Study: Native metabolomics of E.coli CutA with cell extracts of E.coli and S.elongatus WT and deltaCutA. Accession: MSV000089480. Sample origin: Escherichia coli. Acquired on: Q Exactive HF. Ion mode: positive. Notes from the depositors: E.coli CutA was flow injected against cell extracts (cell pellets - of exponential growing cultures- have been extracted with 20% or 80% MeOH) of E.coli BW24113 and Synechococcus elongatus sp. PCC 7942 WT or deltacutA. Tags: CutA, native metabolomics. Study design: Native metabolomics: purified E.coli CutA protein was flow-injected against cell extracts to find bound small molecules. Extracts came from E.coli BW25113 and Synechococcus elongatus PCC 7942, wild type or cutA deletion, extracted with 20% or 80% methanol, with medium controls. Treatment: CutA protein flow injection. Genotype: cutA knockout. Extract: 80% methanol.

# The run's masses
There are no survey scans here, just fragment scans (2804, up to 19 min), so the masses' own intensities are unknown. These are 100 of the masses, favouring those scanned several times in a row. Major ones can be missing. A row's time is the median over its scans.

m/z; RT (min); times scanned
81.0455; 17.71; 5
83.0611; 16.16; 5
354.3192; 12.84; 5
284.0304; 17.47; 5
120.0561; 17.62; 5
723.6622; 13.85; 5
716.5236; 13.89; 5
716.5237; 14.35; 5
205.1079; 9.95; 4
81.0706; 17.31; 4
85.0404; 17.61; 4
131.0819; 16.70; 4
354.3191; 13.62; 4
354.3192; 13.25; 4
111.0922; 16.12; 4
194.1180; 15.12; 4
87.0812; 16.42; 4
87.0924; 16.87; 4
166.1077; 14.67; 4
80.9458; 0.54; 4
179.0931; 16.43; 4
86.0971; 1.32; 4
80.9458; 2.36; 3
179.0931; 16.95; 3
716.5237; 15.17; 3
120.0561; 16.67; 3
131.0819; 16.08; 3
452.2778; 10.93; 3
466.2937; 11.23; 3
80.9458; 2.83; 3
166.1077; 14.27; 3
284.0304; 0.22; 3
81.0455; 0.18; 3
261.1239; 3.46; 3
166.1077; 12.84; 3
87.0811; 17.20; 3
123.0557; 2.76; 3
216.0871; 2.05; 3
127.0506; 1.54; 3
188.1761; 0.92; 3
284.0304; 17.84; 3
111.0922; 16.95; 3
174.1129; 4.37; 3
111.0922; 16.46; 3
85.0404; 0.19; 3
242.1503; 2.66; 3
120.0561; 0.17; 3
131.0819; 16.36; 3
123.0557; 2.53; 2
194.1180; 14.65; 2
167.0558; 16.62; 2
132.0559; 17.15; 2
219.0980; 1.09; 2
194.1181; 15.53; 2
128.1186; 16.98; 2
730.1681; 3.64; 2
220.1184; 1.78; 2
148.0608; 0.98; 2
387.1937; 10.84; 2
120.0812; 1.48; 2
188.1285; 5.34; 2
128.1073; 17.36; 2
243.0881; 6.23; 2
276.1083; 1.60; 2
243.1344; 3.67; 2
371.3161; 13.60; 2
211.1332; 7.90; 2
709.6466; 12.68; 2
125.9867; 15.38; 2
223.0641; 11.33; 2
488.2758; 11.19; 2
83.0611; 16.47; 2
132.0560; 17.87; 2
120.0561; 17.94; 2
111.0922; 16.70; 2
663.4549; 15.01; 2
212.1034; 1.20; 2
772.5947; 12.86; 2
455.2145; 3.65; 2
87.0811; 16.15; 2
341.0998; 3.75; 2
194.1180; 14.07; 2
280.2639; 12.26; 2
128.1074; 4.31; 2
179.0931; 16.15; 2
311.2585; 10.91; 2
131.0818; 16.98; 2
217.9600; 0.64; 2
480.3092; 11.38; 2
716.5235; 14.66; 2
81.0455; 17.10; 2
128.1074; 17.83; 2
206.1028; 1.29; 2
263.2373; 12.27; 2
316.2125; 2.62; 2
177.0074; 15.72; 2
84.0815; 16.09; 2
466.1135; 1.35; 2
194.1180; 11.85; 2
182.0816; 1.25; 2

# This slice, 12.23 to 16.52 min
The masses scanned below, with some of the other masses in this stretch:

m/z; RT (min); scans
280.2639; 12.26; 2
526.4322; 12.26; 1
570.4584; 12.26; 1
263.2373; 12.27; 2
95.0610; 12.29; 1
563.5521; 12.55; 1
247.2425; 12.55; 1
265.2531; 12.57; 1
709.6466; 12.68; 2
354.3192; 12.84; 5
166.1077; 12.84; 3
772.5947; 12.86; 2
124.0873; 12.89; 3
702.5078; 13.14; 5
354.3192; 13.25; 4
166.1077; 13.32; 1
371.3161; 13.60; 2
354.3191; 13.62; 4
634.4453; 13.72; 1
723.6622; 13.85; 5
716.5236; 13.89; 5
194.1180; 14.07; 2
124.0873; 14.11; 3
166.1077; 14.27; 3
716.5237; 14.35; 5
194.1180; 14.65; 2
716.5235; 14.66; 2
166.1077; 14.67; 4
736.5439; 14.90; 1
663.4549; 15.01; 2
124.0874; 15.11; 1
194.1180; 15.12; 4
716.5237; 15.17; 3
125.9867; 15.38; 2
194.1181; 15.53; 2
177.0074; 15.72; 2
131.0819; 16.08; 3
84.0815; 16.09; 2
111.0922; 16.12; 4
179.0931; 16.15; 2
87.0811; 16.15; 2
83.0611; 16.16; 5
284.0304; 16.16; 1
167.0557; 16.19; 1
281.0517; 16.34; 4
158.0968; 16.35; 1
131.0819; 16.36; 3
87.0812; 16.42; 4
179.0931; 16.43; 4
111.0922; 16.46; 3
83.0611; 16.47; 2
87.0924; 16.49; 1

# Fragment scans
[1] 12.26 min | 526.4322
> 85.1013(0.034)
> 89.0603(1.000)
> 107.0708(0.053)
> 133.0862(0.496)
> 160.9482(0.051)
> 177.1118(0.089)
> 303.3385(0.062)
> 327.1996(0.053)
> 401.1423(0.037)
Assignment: Ion C27H60NO8+, likely [M+NH4]+ of C27H56O8; structure open. Confidence 0.97.
Assigned peaks: 107.0708 = C4H11O3+
Candidates for C27H56O8 [M+NH4]+, with the chance of each: 0.19 CCCCCCCCCCCCCOCCOCCOCCOCCOCCOCCOCCO; 0.10 CCCCCCCCCCCC(C)OCCOCCOCCOCCOCCOCCOCCO (in silico); 0.71 something else

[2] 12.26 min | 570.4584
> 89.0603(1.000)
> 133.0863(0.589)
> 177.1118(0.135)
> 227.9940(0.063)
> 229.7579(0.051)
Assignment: Ion C29H64NO9+, likely [M+NH4]+ of C29H60O9; structure open. Confidence 0.94.
Assigned peaks: 89.0603 = C4H9O2+; 133.0863 = C6H13O3+; 177.1118 = C8H17O4+
Candidates for C29H60O9 [M+NH4]+, with the chance of each: 0.26 CCCCCCCCCCCC(C)OCCOCCOCCOCCOCCOCCOCCOCCO; 0.14 CCCCCCCCCCCCCOCCOCCOCCOCCOCCOCCOCCOCCO; 0.04 CCCCCCCCCCC(CC)OCCOCCOCCOCCOCCOCCOCCOCCO (in silico); 0.03 CCCCCCC(CCCCCC)OCCOCCOCCOCCOCCOCCOCCOCCO (in silico); 0.53 something else

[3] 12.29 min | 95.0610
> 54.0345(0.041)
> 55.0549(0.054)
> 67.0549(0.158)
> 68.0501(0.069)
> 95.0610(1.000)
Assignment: Ion C5H7N2+, likely [M+H]+ of C5H6N2; structure open. Confidence 0.92.
Assigned peaks: 54.0345 = C3H4N+ (C2H3N lost); 55.0549 = C4H7+ (CN2 lost); 68.0501 = C4H6N+ (HCN lost); 95.0610 = C5H7N2+ (precursor)
Candidates for C5H6N2 [M+H]+, with the chance of each: 0.25 2-methylpyrazine, Cc1cnccn1; 0.03 2-methyl-2,3-diazabicyclo[3.1.0]hexa-1(5),3-diene, Cn1ncc2c1C2; 0.72 something else

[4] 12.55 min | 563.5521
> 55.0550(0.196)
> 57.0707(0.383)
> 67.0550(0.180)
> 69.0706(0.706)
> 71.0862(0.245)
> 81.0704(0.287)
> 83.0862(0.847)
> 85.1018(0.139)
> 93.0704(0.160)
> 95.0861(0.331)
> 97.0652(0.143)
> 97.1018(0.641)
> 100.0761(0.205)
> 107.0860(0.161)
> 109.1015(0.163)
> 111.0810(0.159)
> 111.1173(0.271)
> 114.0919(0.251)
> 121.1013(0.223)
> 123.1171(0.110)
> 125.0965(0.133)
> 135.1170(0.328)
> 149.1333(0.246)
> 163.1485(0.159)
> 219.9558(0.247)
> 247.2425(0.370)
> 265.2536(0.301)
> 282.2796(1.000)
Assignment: The ion is C36H71N2O2+. Confidence 1.00.
Assigned peaks: 55.0550 = C4H7+; 57.0707 = C4H9+; 67.0550 = C5H7+; 69.0706 = C5H9+; 71.0862 = C5H11+; 81.0704 = C6H9+; 83.0862 = C6H11+; 85.1018 = C6H13+; 93.0704 = C7H9+; 95.0861 = C7H11+; 97.0652 = C6H9O+; 97.1018 = C7H13+; 100.0761 = C5H10NO+; 107.0860 = C8H11+; 109.1015 = C8H13+; 111.0810 = C7H11O+; 111.1173 = C8H15+; 114.0919 = C6H12NO+; 121.1013 = C9H13+; 123.1171 = C9H15+; 125.0965 = C8H13O+; 135.1170 = C10H15+; 149.1333 = C11H17+; 163.1485 = C12H19+; 247.2425 = C18H31+; 265.2536 = C18H33O+; 282.2796 = C18H36NO+

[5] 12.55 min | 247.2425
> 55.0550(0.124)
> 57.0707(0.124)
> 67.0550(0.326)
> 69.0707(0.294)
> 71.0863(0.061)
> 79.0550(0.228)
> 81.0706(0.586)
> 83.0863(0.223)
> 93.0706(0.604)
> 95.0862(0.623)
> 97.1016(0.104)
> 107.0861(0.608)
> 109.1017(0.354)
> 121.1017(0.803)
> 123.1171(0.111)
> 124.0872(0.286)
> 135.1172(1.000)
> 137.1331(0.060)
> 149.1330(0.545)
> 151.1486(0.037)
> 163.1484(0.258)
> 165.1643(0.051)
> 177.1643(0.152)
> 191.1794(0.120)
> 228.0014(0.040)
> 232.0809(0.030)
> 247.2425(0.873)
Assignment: The ion is C18H31+. Confidence 1.00.
Assigned peaks: 55.0550 = C4H7+ (C14H24 lost); 57.0707 = C4H9+ (C14H22 lost); 67.0550 = C5H7+ (C13H24 lost); 69.0707 = C5H9+ (C13H22 lost); 71.0863 = C5H11+ (C13H20 lost); 79.0550 = C6H7+ (C12H24 lost); 81.0706 = C6H9+ (C12H22 lost); 83.0863 = C6H11+ (C12H20 lost); 93.0706 = C7H9+ (C11H22 lost); 95.0862 = C7H11+ (C11H20 lost); 97.1016 = C7H13+ (C11H18 lost); 107.0861 = C8H11+ (C10H20 lost); 109.1017 = C8H13+ (C10H18 lost); 121.1017 = C9H13+ (C9H18 lost); 123.1171 = C9H15+ (C9H16 lost); 135.1172 = C10H15+ (C8H16 lost); 137.1331 = C10H17+ (C8H14 lost); 149.1330 = C11H17+ (C7H14 lost); 163.1484 = C12H19+ (C6H12 lost); 165.1643 = C12H21+ (C6H10 lost); 177.1643 = C13H21+ (C5H10 lost); 191.1794 = C14H23+ (C4H8 lost); 247.2425 = C18H31+ (precursor)

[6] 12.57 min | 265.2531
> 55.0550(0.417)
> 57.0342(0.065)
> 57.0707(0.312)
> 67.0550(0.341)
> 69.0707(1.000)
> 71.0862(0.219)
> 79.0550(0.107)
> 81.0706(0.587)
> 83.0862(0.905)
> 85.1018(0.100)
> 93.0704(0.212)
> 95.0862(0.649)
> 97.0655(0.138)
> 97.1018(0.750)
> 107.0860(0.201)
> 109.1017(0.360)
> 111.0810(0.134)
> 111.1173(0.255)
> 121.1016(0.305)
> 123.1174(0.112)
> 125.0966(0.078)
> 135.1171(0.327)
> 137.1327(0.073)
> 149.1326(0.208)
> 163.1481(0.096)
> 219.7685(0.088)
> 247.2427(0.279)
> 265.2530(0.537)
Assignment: Ion C18H33O+, likely [M+H-H2O]+ of C18H34O2; structure open. Confidence 0.93.
Assigned peaks: 55.0550 = C4H7+; 57.0342 = C3H5O+; 57.0707 = C4H9+; 67.0550 = C5H7+ (C13H26O lost); 69.0707 = C5H9+ (C13H24O lost); 71.0862 = C5H11+ (C13H22O lost); 79.0550 = C6H7+ (C12H26O lost); 81.0706 = C6H9+ (C12H24O lost); 83.0862 = C6H11+ (C12H22O lost); 85.1018 = C6H13+ (C12H20O lost); 93.0704 = C7H9+ (C11H24O lost); 95.0862 = C7H11+ (C11H22O lost); 97.0655 = C6H9O+ (C12H24 lost); 97.1018 = C7H13+ (C11H20O lost); 107.0860 = C8H11+ (C10H22O lost); 109.1017 = C8H13+ (C10H20O lost); 111.0810 = C7H11O+ (C11H22 lost); 111.1173 = C8H15+ (C10H18O lost); 121.1016 = C9H13+ (C9H20O lost); 123.1174 = C9H15+ (C9H18O lost); 125.0966 = C8H13O+ (C10H20 lost); 135.1171 = C10H15+ (C8H18O lost); 137.1327 = C10H17+ (C8H16O lost); 149.1326 = C11H17+ (C7H16O lost); 163.1481 = C12H19+ (C6H14O lost); 247.2427 = C18H31+ (H2O lost); 265.2530 = C18H33O+ (precursor)

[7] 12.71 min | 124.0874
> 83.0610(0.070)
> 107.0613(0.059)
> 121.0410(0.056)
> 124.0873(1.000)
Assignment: The ion is C6H10N3+. Confidence 1.00.
Assigned peaks: 83.0610 = C4H7N2+ (C2H3N lost); 107.0613 = C6H7N2+ (NH3 lost); 124.0873 = C6H10N3+ (precursor)

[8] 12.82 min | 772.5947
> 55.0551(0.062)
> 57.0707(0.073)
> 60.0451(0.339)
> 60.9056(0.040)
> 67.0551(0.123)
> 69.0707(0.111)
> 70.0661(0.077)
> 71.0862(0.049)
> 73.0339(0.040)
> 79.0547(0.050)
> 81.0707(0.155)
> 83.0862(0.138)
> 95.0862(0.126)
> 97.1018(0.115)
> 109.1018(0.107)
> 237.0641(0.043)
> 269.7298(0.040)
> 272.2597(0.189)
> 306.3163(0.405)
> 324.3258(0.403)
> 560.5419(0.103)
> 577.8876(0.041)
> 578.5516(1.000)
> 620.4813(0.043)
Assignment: Low-mass fragments fit 109.1018 C8H13+, 97.1018 C7H13+, 95.0862 C7H11+, 83.0862 C6H11+, 79.0547 C6H7+.

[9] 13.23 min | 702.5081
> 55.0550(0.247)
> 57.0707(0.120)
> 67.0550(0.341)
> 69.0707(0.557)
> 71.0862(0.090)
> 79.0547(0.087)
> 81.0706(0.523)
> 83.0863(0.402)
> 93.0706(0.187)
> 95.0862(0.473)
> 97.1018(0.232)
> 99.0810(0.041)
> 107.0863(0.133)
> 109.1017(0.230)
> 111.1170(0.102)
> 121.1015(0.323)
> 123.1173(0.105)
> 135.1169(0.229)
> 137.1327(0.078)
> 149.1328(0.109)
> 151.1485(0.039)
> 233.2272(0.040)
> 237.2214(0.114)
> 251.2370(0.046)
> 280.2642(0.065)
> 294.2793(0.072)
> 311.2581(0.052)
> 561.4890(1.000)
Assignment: Level 3: PE 33:2 | C38H72NO8P | [M+H]+.
Assigned peaks: 55.0550 = C4H7+; 57.0707 = C4H9+; 67.0550 = C5H7+; 69.0707 = C5H9+; 71.0862 = C5H11+; 79.0547 = C6H7+; 81.0706 = C6H9+; 83.0863 = C6H11+; 93.0706 = C7H9+; 95.0862 = C7H11+; 97.1018 = C7H13+; 99.0810 = C6H11O+; 107.0863 = C8H11+; 109.1017 = C8H13+; 111.1170 = C8H15+; 121.1015 = C9H13+; 123.1173 = C9H15+; 135.1169 = C10H15+; 137.1327 = C10H17+; 149.1328 = C11H17+; 237.2214 = C16H29O+; 251.2370 = C17H31O+; 280.2642 = C18H34NO+; 294.2793 = C19H36NO+; 561.4890 = C36H65O4+ (C2H8NO4P lost)

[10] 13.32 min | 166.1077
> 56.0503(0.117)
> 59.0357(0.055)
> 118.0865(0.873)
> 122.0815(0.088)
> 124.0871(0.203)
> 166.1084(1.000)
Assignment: Ion C6H16NO4+, likely [M+H]+ of C6H15NO4; structure open. Confidence 0.96.
Assigned peaks: 56.0503 = C3H6N+; 118.0865 = C5H12NO2+ (CH4O2 lost); 122.0815 = C4H12NO3+ (C2H4O lost); 166.1084 = C6H16NO4+ (precursor)
Candidates for C6H15NO4 [M+H]+, with the chance of each: 0.20 2-hydroxy-N,N-bis(2-hydroxyethyl)ethanamine oxide, [O-][N+](CCO)(CCO)CCO; 0.03 OCCN(CCO)COCO (in silico); 0.77 something else

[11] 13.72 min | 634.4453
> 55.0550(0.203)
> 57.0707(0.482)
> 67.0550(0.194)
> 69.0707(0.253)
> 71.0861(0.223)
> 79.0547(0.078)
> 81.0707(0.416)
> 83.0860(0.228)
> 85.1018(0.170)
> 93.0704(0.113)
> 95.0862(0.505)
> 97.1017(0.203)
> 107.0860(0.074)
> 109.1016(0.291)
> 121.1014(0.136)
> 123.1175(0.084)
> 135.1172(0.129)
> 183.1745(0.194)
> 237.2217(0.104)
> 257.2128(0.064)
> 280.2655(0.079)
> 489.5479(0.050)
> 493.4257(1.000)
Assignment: Level 3: PE 28:1 | C33H64NO8P | [M+H]+. Only the total of carbons and double bonds is known.
Assigned peaks: 55.0550 = C4H7+; 57.0707 = C4H9+; 67.0550 = C5H7+; 69.0707 = C5H9+; 71.0861 = C5H11+; 79.0547 = C6H7+; 81.0707 = C6H9+; 83.0860 = C6H11+; 85.1018 = C6H13+; 93.0704 = C7H9+; 95.0862 = C7H11+; 97.1017 = C7H13+; 107.0860 = C8H11+; 109.1016 = C8H13+; 121.1014 = C9H13+; 123.1175 = C9H15+; 135.1172 = C10H15+; 183.1745 = C12H23O+; 237.2217 = C16H29O+; 257.2128 = C15H29O3+; 493.4257 = C31H57O4+ (C2H8NO4P lost)

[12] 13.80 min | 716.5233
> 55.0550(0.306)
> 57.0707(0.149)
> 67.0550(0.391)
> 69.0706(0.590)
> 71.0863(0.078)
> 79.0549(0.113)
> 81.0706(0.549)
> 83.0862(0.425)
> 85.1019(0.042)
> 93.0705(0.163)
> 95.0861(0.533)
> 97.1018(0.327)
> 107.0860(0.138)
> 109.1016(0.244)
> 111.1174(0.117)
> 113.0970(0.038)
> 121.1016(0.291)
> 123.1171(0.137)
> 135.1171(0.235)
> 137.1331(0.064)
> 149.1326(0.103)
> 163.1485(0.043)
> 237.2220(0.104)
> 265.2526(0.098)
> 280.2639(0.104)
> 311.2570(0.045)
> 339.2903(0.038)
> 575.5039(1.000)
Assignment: [M+H]+ of PE 34:2, C39H74NO8P (rule-based lipid annotation).
Assigned peaks: 55.0550 = C4H7+; 57.0707 = C4H9+; 67.0550 = C5H7+; 69.0706 = C5H9+; 71.0863 = C5H11+; 79.0549 = C6H7+; 81.0706 = C6H9+; 83.0862 = C6H11+; 85.1019 = C6H13+; 93.0705 = C7H9+; 95.0861 = C7H11+; 97.1018 = C7H13+; 107.0860 = C8H11+; 109.1016 = C8H13+; 111.1174 = C8H15+; 121.1016 = C9H13+; 123.1171 = C9H15+; 135.1171 = C10H15+; 137.1331 = C10H17+; 149.1326 = C11H17+; 163.1485 = C12H19+; 237.2220 = C16H29O+; 265.2526 = C18H33O+; 280.2639 = C18H34NO+; 575.5039 = C37H67O4+ (C2H8NO4P lost)

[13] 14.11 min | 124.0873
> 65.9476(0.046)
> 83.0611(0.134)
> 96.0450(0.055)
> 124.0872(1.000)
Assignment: The ion is C6H10N3+. Confidence 0.95.
Assigned peaks: 83.0611 = C4H7N2+ (C2H3N lost); 124.0872 = C6H10N3+ (precursor)

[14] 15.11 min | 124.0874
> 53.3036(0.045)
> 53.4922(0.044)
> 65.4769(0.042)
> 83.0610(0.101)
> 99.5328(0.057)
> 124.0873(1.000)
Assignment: The ion is C6H10N3+. A better scan would help confirm this.

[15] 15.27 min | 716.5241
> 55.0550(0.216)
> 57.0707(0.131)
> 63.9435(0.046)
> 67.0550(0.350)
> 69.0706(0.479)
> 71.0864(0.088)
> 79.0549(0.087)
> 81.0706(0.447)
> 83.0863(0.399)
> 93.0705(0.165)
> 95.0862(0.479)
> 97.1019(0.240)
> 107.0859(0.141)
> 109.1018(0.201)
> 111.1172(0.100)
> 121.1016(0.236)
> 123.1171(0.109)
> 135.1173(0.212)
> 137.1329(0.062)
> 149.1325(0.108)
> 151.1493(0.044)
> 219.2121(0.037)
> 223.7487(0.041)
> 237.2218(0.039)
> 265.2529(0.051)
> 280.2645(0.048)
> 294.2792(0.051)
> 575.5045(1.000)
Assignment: [M+H]+ of PE 34:2, C39H74NO8P (rule-based lipid annotation).
Assigned peaks: 55.0550 = C4H7+; 57.0707 = C4H9+; 67.0550 = C5H7+; 69.0706 = C5H9+; 71.0864 = C5H11+; 79.0549 = C6H7+; 81.0706 = C6H9+; 83.0863 = C6H11+; 93.0705 = C7H9+; 95.0862 = C7H11+; 97.1019 = C7H13+; 107.0859 = C8H11+; 109.1018 = C8H13+; 111.1172 = C8H15+; 121.1016 = C9H13+; 123.1171 = C9H15+; 135.1173 = C10H15+; 137.1329 = C10H17+; 149.1325 = C11H17+; 151.1493 = C11H19+; 265.2529 = C18H33O+; 280.2645 = C18H34NO+; 575.5045 = C37H67O4+ (C2H8NO4P lost)

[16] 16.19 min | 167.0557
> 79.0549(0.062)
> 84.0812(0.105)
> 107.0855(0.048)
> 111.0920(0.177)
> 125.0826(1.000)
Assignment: Unassigned.

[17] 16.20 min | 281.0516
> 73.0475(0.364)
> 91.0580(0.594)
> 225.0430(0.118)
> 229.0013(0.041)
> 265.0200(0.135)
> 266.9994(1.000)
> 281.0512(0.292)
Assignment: Reads as siloxane background ion. Confidence 0.95.

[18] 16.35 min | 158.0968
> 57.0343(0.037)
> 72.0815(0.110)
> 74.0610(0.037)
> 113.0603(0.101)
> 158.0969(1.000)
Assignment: Best ion formula, uncertain: C11H12N+. Possibly formed in the source.

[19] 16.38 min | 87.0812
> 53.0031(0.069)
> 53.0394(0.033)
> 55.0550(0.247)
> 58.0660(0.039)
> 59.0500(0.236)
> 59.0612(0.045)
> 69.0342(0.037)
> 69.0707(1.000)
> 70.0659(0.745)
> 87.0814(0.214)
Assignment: Mass differences fit H2O to 69.0707, C2H4 to 59.0500, CH4O to 55.0550.

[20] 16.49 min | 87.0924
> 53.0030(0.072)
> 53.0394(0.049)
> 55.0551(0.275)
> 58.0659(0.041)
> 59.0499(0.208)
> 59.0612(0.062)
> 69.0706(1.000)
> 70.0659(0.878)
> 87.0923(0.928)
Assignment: Ion C4H11N2+, likely [M+H]+ of C4H10N2; structure open.

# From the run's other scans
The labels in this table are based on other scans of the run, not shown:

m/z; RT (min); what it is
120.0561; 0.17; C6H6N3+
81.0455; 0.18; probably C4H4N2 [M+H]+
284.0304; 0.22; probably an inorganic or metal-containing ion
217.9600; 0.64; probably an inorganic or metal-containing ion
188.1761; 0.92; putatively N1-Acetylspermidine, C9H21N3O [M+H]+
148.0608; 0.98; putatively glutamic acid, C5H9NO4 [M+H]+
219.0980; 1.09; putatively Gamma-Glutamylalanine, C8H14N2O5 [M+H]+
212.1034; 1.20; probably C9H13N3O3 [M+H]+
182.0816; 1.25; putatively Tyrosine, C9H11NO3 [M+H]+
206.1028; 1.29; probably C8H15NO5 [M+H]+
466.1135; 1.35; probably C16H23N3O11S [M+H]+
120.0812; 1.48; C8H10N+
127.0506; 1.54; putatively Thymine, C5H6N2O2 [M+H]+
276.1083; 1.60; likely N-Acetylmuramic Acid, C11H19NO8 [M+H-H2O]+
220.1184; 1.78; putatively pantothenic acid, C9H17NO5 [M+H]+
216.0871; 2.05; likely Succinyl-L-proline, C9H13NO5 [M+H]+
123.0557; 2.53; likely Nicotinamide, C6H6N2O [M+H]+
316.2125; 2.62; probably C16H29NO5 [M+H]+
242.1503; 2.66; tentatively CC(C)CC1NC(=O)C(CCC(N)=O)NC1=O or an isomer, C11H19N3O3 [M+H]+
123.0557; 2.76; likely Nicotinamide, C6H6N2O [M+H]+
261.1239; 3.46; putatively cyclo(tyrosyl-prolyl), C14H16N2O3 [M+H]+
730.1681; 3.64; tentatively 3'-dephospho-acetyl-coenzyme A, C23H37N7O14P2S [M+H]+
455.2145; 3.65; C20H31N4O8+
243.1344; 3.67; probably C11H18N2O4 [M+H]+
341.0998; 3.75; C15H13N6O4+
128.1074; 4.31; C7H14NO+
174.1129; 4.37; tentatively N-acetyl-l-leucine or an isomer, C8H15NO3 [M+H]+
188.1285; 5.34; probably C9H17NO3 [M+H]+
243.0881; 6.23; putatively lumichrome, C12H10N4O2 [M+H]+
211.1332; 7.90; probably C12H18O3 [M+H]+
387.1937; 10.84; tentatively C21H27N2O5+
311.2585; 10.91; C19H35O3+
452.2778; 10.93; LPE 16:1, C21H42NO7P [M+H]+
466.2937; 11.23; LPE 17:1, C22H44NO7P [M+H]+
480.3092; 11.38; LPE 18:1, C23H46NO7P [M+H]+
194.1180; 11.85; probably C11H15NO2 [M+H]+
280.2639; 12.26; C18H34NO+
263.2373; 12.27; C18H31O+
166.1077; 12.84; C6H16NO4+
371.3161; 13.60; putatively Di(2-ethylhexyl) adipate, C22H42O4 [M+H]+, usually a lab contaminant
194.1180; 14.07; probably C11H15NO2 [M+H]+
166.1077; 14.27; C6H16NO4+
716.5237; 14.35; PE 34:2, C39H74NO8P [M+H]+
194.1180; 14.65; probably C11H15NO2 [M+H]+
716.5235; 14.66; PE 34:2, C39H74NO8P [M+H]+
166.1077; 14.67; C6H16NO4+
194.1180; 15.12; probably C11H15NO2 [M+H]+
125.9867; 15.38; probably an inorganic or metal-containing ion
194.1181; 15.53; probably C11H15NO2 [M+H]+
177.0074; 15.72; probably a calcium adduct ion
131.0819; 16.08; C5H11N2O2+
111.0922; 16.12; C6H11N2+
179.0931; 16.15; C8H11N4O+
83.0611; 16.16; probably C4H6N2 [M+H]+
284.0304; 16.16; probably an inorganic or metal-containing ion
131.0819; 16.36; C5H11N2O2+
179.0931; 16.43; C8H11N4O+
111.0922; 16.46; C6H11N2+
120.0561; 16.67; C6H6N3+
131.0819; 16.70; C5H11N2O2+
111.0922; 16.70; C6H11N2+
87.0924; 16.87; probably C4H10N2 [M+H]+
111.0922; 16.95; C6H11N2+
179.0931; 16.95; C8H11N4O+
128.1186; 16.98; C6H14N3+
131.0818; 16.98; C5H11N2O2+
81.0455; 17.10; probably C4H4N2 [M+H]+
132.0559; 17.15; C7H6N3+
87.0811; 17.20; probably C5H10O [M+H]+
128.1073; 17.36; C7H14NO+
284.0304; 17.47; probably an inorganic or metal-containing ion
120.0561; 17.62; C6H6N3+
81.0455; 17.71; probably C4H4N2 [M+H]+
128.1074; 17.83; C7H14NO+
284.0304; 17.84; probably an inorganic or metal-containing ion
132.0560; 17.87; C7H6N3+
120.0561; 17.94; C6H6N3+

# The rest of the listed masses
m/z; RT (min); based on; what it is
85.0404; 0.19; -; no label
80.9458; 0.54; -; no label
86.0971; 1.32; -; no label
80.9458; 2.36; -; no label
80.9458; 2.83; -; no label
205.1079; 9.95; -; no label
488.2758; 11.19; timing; probably [M+Na]+ of the molecule that gives 466.2937 (LPE 17:1)
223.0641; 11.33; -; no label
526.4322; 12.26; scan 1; probably C27H56O8 [M+NH4]+
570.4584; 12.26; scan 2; probably C29H60O9 [M+NH4]+
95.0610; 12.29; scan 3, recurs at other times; probably C5H6N2 [M+H]+ (perhaps background, or a peak's tail)
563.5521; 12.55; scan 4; C36H71N2O2+
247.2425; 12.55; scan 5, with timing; probably [M+H-2H2O]+ of the molecule that gives 265.2531 (C18H34O2)
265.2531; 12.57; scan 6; probably C18H34O2 [M+H-H2O]+
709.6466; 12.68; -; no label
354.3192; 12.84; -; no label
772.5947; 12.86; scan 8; no label
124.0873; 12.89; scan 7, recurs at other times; C6H10N3+ (perhaps background, or a peak's tail)
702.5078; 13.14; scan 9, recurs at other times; PE 33:2, C38H72NO8P [M+H]+ (perhaps background, or a peak's tail)
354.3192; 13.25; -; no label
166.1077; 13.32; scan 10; probably C6H15NO4 [M+H]+
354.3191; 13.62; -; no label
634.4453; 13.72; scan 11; PE 28:1, C33H64NO8P [M+H]+
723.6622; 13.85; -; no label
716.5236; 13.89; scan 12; PE 34:2, C39H74NO8P [M+H]+
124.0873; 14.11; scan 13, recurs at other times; C6H10N3+ (perhaps background, or a peak's tail)
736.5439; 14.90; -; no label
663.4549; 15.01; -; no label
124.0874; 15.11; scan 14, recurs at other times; probably C6H10N3+ (perhaps background, or a peak's tail)
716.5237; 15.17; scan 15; PE 34:2, C39H74NO8P [M+H]+
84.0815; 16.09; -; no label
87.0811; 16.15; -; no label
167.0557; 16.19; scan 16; no label
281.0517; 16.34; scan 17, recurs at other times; probably a siloxane background ion (perhaps background, or a peak's tail)
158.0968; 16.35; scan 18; tentatively C11H12N+
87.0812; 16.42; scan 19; no label
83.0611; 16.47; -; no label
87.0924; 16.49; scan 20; probably C4H10N2 [M+H]+
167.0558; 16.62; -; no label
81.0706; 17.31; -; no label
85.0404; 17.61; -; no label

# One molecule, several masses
- At 11.23 min, 2 masses probably come from one molecule, LPE 17:1 (C22H44NO7P): 466.2937 [M+H]+ and 488.2758 [M+Na]+.
- At 12.57 min, 2 masses probably come from one molecule, C18H34O2: 265.2531 [M+H-H2O]+ and 247.2425 [M+H-2H2O]+.